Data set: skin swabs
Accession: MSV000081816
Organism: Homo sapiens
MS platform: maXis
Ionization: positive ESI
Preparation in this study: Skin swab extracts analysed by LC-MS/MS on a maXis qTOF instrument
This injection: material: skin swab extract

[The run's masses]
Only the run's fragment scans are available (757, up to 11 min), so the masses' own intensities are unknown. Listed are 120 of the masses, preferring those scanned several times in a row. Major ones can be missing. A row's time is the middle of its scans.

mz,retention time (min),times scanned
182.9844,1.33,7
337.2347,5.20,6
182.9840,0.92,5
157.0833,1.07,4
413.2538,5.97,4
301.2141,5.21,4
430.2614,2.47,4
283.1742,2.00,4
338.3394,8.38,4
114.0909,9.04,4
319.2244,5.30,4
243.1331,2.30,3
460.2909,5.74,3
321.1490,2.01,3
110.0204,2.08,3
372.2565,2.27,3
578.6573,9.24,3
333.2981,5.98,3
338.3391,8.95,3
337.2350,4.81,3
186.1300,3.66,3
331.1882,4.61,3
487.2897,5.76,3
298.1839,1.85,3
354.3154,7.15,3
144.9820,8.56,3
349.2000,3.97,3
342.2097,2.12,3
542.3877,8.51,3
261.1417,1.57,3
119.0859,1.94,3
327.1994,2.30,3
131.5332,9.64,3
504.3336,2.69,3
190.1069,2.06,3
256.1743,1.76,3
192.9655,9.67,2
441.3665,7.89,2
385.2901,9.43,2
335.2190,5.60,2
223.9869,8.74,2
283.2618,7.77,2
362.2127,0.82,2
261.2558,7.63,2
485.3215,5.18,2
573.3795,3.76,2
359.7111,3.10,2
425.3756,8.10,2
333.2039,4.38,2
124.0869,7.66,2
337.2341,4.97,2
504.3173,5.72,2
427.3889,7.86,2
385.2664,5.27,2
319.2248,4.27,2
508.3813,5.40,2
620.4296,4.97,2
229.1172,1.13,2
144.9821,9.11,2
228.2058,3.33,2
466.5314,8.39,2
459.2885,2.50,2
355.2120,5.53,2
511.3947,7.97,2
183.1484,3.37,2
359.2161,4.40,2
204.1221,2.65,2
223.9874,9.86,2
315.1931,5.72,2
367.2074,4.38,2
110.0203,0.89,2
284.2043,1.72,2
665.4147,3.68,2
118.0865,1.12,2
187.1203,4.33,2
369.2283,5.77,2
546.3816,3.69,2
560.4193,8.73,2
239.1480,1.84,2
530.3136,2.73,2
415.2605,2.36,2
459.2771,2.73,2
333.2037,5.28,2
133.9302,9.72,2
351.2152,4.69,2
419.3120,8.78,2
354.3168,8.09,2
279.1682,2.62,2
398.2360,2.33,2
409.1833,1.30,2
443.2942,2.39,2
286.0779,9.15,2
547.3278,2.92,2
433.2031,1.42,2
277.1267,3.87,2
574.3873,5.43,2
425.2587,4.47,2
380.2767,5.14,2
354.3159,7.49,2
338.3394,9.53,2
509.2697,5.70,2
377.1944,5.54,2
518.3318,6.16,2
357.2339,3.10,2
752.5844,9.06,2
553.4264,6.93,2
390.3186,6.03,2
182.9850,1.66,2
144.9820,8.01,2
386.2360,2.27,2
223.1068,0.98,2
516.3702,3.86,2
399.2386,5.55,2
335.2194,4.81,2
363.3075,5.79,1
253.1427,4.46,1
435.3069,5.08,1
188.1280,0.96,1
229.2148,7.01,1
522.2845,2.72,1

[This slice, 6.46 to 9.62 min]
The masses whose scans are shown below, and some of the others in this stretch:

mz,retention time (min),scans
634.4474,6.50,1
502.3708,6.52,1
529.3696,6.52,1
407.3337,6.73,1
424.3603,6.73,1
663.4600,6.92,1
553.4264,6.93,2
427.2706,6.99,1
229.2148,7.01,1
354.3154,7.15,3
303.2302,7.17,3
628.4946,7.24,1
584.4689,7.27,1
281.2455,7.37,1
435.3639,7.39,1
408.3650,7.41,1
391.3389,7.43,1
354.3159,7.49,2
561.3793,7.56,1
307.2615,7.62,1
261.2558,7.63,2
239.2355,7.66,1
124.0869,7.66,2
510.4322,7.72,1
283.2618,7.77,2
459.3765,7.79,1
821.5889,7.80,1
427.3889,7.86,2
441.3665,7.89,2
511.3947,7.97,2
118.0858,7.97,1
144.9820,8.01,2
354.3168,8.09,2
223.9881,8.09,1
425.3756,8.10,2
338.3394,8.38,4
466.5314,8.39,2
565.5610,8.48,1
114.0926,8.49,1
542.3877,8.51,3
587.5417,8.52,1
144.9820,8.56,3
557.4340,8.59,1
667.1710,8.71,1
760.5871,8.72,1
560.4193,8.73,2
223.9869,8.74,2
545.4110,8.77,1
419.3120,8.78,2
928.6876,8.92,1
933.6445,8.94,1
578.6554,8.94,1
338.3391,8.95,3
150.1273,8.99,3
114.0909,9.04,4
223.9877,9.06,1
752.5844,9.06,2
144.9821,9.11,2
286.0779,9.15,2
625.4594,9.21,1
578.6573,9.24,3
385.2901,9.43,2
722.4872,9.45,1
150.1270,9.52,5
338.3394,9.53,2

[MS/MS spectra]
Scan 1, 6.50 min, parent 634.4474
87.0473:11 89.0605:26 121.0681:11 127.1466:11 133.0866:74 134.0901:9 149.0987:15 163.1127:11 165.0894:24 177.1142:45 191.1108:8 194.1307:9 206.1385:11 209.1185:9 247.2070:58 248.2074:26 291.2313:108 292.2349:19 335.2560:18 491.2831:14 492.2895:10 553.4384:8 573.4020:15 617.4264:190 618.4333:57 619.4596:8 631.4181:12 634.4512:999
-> The ion is C33H64NO10+.

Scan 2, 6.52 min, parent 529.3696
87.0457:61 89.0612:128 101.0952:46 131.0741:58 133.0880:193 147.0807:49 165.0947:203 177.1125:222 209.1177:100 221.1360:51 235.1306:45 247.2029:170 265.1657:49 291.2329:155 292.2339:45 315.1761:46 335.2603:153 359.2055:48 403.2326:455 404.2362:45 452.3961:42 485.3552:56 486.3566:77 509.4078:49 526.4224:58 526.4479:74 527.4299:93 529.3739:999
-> Best ion formula, uncertain: C29H53O8+. Another ion of the same compound would help confirm this.

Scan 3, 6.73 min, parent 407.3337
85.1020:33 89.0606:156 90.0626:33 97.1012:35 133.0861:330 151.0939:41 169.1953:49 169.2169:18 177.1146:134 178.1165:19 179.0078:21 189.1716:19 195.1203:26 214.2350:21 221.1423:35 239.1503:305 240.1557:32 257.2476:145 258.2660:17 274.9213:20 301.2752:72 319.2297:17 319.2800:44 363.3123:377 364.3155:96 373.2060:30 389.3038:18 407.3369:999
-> Tentatively Laureth-5, CCCCCCCCCCCCOCCOCCOCCOCCOCCO or a related isomer (C22H46O6, [M+H]+).
Ranked candidates for C22H46O6 [M+H]+: Laureth-5, CCCCCCCCCCCCOCCOCCOCCOCCOCCO 0.38; CCCCCCCCC(C)CCOCCOCCOCCOCCOCCO 0.03; other 0.59

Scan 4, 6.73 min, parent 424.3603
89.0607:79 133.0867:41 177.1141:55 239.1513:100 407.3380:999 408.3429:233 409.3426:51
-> Appears at about the same time as scan 3, and together they fit one molecule, C22H46O6, as [M+H]+ there and [M+NH4]+ here. The ion is then C22H50NO6+.

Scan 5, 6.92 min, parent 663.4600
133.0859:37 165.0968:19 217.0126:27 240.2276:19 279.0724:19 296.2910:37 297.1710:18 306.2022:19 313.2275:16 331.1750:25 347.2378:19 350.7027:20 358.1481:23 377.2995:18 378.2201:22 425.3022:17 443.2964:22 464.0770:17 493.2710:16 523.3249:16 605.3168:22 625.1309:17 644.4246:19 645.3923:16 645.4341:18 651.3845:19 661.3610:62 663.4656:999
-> Best ion formula, uncertain: C33H68NaO11+. Another ion of the same compound would help confirm this.

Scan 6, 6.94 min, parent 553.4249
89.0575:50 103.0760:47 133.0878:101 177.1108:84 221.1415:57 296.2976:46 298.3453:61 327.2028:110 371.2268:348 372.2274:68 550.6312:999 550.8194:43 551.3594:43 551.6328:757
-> Best ion formula, uncertain: C29H61O9+. Much of the strong signal is not assigned to this ion.

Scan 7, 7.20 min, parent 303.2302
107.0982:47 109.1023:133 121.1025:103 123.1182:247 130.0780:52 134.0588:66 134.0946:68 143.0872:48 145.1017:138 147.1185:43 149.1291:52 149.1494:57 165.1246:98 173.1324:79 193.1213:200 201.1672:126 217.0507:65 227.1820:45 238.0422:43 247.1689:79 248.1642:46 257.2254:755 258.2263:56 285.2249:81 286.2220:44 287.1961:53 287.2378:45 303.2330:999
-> The ion is C20H31O2+.

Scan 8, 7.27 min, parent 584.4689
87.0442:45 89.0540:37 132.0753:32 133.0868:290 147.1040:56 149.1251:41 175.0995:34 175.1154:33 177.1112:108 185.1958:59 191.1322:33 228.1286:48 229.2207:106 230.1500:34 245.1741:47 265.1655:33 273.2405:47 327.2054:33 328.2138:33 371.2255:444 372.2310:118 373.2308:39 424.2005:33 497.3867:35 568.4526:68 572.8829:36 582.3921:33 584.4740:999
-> Tentatively CCCCCCCCCCCCCCOCCOCCOCCOCCOCCOCCOCCOCCO or a related isomer (C30H62O9, [M+NH4]+). A better scan would help confirm this.

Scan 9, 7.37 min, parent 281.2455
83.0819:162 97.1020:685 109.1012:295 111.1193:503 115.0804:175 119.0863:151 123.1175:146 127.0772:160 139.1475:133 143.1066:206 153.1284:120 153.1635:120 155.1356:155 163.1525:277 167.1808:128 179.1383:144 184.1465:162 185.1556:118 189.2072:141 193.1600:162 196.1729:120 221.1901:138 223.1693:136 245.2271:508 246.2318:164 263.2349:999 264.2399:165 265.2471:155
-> The ion is C18H33O2+.

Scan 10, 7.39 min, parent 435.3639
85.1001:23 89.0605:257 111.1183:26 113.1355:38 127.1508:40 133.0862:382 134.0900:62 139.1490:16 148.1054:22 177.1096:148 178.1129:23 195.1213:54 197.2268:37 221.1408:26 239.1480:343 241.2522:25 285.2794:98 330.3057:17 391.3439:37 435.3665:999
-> C24H51O6+; most likely C24H50O6 as [M+H]+. No structure assigned. Likely class: Organooxygen compounds.
Ranked candidates for C24H50O6 [M+H]+: CCCCCCCCCCCCCCOCCOCCOCCOCCOCCO 0.47; other 0.53

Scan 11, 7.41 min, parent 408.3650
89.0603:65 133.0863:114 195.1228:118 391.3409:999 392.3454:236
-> Mass differences fit NH3 to 391.3409. Tentatively 2-[2-[2-(2-tetradecoxyethoxy)ethoxy]ethoxy]ethanol, CCCCCCCCCCCCCCOCCOCCOCCOCCO or a related isomer (C22H46O5, [M+NH4]+).

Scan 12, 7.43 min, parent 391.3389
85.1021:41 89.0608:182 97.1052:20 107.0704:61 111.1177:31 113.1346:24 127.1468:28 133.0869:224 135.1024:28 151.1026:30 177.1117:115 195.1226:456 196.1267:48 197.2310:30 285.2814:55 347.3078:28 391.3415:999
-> Comes out with scan 11, and the two masses fit one molecule, C22H46O5, as [M+NH4]+ there and [M+H]+ here. That would make the ion C22H47O5+.
Ranked candidates for C22H46O5 [M+H]+: 2-[2-[2-(2-tetradecoxyethoxy)ethoxy]ethoxy]ethanol, CCCCCCCCCCCCCCOCCOCCOCCOCCO 0.48; other 0.52

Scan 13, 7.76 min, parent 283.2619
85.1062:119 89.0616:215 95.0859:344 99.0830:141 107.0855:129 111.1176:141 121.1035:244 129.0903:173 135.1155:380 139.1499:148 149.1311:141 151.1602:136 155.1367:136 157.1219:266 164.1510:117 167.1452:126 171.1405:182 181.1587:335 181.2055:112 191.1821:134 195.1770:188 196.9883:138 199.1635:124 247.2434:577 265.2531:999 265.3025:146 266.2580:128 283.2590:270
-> The ion is C18H35O2+.

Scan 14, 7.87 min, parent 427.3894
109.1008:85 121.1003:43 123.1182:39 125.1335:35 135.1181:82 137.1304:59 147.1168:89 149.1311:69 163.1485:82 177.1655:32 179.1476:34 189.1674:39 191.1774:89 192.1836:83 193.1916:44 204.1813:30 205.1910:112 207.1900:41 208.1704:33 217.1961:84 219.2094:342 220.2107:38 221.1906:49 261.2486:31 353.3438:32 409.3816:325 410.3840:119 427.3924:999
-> The ion is C30H51O+.

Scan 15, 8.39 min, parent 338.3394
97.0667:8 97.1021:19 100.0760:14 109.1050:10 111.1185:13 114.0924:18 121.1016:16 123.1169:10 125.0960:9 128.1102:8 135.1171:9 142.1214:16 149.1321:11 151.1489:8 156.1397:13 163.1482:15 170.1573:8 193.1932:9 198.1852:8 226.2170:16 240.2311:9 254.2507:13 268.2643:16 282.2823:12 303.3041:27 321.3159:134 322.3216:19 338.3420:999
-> [M+H]+ of C22H43NO. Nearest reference: FA 22:1 amide; the fit is partial. The chain is known only by its carbons and double bonds.

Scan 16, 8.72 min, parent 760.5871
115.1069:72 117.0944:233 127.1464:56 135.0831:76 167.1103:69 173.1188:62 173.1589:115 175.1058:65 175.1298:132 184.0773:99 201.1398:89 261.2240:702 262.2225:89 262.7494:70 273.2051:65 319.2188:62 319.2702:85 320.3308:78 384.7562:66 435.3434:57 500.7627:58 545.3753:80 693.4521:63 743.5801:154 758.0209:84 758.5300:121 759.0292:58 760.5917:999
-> A weak lead: PC 34:1, C42H82NO8P, [M+H]+. A better scan would help confirm this.

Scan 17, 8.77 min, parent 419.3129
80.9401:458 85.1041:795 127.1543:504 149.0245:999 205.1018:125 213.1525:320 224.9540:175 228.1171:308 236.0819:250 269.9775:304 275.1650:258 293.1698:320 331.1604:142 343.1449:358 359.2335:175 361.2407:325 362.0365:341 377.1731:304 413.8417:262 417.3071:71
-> The ion is C26H43O4+. A better scan would help confirm this. Much of the strong signal is not assigned to this ion.

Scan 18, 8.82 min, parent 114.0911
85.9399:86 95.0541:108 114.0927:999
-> Best ion formula, uncertain: C6H12NO+. May be an in-source fragment.

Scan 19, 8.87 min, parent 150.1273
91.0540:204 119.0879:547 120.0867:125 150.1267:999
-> Mass differences fit C3H9N to 91.0540. Best ion formula, uncertain: C10H16N+. A better scan would help confirm this.

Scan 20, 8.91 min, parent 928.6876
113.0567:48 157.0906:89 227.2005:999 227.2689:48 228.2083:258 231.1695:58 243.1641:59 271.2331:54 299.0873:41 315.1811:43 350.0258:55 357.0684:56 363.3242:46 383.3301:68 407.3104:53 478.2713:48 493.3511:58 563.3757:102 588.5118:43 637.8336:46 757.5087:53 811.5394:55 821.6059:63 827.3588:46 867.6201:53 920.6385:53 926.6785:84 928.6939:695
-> Likely CCCCCCCCCCCC(=O)OCCOCCOCCOCCOCCOCCOCCOCCOCCOCCOCCOCCOC(=O)CCCCCCCCCCC or a close isomer (C48H94O15, [M+NH4]+). A better scan would help confirm this.

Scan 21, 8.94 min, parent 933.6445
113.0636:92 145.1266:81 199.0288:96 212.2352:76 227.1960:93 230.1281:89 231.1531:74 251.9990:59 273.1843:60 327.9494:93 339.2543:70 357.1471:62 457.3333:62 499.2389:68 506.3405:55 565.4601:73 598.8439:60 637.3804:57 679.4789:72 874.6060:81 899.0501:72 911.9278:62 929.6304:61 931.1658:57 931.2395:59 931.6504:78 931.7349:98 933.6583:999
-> Appears at about the same time as scan 20, and the two masses fit one molecule, C48H94O15, as [M+NH4]+ there and [M+Na]+ here. That would make the ion C48H94NaO15+.

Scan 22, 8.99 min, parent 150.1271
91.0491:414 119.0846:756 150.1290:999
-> The ion is C10H16N+. Likely class: Benzene and substituted derivatives.

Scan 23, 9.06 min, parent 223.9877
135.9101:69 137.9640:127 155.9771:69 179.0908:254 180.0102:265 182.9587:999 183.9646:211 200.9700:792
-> Reads as inorganic or metal-containing ion. A better scan would help confirm this.

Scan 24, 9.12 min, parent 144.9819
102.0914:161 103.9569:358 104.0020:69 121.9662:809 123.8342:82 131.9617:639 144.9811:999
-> Reads as inorganic or metal-containing ion.

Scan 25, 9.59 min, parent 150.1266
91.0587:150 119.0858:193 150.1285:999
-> The ion is C10H16N+.

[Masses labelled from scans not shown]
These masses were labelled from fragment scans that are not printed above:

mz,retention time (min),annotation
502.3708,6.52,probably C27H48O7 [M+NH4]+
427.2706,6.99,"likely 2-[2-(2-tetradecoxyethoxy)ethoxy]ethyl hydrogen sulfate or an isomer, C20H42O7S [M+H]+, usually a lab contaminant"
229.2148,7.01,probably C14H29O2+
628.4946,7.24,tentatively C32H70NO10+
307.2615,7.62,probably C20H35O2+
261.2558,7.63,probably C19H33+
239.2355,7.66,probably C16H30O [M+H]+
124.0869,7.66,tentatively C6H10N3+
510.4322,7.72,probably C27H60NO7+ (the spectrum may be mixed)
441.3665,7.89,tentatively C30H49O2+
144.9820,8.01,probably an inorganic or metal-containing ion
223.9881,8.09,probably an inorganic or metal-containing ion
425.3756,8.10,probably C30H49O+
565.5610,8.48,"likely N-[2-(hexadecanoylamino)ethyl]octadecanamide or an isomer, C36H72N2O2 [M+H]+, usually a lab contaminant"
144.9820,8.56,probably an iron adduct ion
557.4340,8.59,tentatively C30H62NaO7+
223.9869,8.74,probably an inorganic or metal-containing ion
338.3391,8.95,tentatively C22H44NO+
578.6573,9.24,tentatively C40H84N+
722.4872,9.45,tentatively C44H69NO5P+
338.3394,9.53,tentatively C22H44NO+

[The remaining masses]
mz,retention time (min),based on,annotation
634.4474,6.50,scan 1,C33H64NO10+
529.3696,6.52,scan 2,tentatively C29H53O8+
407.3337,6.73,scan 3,"tentatively Laureth-5 or an isomer, C22H46O6 [M+H]+, usually a lab contaminant"
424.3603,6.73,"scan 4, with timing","probably [M+NH4]+ of the molecule that gives 407.3337 (tentatively Laureth-5 or an isomer), usually a lab contaminant"
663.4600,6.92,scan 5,tentatively C33H68NaO11+
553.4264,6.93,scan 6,tentatively C29H61O9+ (the spectrum may be mixed)
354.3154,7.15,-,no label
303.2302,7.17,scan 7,C20H31O2+
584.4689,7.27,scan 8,"tentatively CCCCCCCCCCCCCCOCCOCCOCCOCCOCCOCCOCCOCCO or an isomer, C30H62O9 [M+NH4]+, usually a lab contaminant"
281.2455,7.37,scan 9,C18H33O2+
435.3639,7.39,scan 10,probably C24H50O6 [M+H]+
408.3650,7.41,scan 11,"tentatively 2-[2-[2-(2-tetradecoxyethoxy)ethoxy]ethoxy]ethanol or an isomer, C22H46O5 [M+NH4]+, usually a lab contaminant"
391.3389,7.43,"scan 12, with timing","probably [M+H]+ of the molecule that gives 408.3650 (C22H46O5), usually a lab contaminant"
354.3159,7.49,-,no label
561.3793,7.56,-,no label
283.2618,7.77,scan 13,C18H35O2+
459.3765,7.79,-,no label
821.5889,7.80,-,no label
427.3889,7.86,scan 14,C30H51O+
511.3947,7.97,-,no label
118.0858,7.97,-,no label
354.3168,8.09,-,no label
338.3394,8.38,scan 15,"tentatively FA 22:1 amide or an isomer, C22H43NO [M+H]+, usually a lab contaminant"
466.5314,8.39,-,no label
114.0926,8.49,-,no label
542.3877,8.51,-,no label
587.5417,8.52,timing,"probably [M+Na]+ of the molecule that gives 565.5610 (likely N-[2-(hexadecanoylamino)ethyl]octadecanamide or an isomer), usually a lab contaminant"
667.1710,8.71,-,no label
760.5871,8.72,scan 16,"tentatively PC 34:1, C42H82NO8P [M+H]+"
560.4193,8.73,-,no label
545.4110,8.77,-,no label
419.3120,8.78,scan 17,probably C26H43O4+ (the spectrum may be mixed)
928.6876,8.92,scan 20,"likely CCCCCCCCCCCC(=O)OCCOCCOCCOCCOCCOCCOCCOCCOCCOCCOCCOCCOC(=O)CCCCCCCCCCC or an isomer, C48H94O15 [M+NH4]+, usually a lab contaminant"
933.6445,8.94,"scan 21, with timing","probably [M+Na]+ of the molecule that gives 928.6876 (C48H94O15), usually a lab contaminant"
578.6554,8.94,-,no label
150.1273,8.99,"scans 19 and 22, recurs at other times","tentatively C10H16N+ (perhaps background, or a peak's tail)"
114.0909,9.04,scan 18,tentatively C6H12NO+
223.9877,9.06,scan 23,probably an inorganic or metal-containing ion
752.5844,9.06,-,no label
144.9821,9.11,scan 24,probably an inorganic or metal-containing ion
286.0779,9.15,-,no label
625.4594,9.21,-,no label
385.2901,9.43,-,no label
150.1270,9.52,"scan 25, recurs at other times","C10H16N+ (perhaps background, or a peak's tail)"

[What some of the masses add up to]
- At 6.73 min, 2 masses probably come from one molecule, tentatively Laureth-5 or an isomer (C22H46O6), usually a lab contaminant: 407.3337 [M+H]+ and 424.3603 [M+NH4]+.
- At 7.41 min, 2 masses probably come from one molecule, tentatively 2-[2-[2-(2-tetradecoxyethoxy)ethoxy]ethoxy]ethanol or an isomer (C22H46O5), usually a lab contaminant: 408.3650 [M+NH4]+ and 391.3389 [M+H]+.
- At 8.48 min, 2 masses probably come from one molecule, likely N-[2-(hexadecanoylamino)ethyl]octadecanamide or an isomer (C36H72N2O2), usually a lab contaminant: 565.5610 [M+H]+ and 587.5417 [M+Na]+.
- At 8.92 min, 2 masses probably come from one molecule, likely CCCCCCCCCCCC(=O)OCCOCCOCCOCCOCCOCCOCCOCCOCCOCCOCCOCCOC(=O)CCCCCCCCCCC or an isomer (C48H94O15), usually a lab contaminant: 928.6876 [M+NH4]+ and 933.6445 [M+Na]+.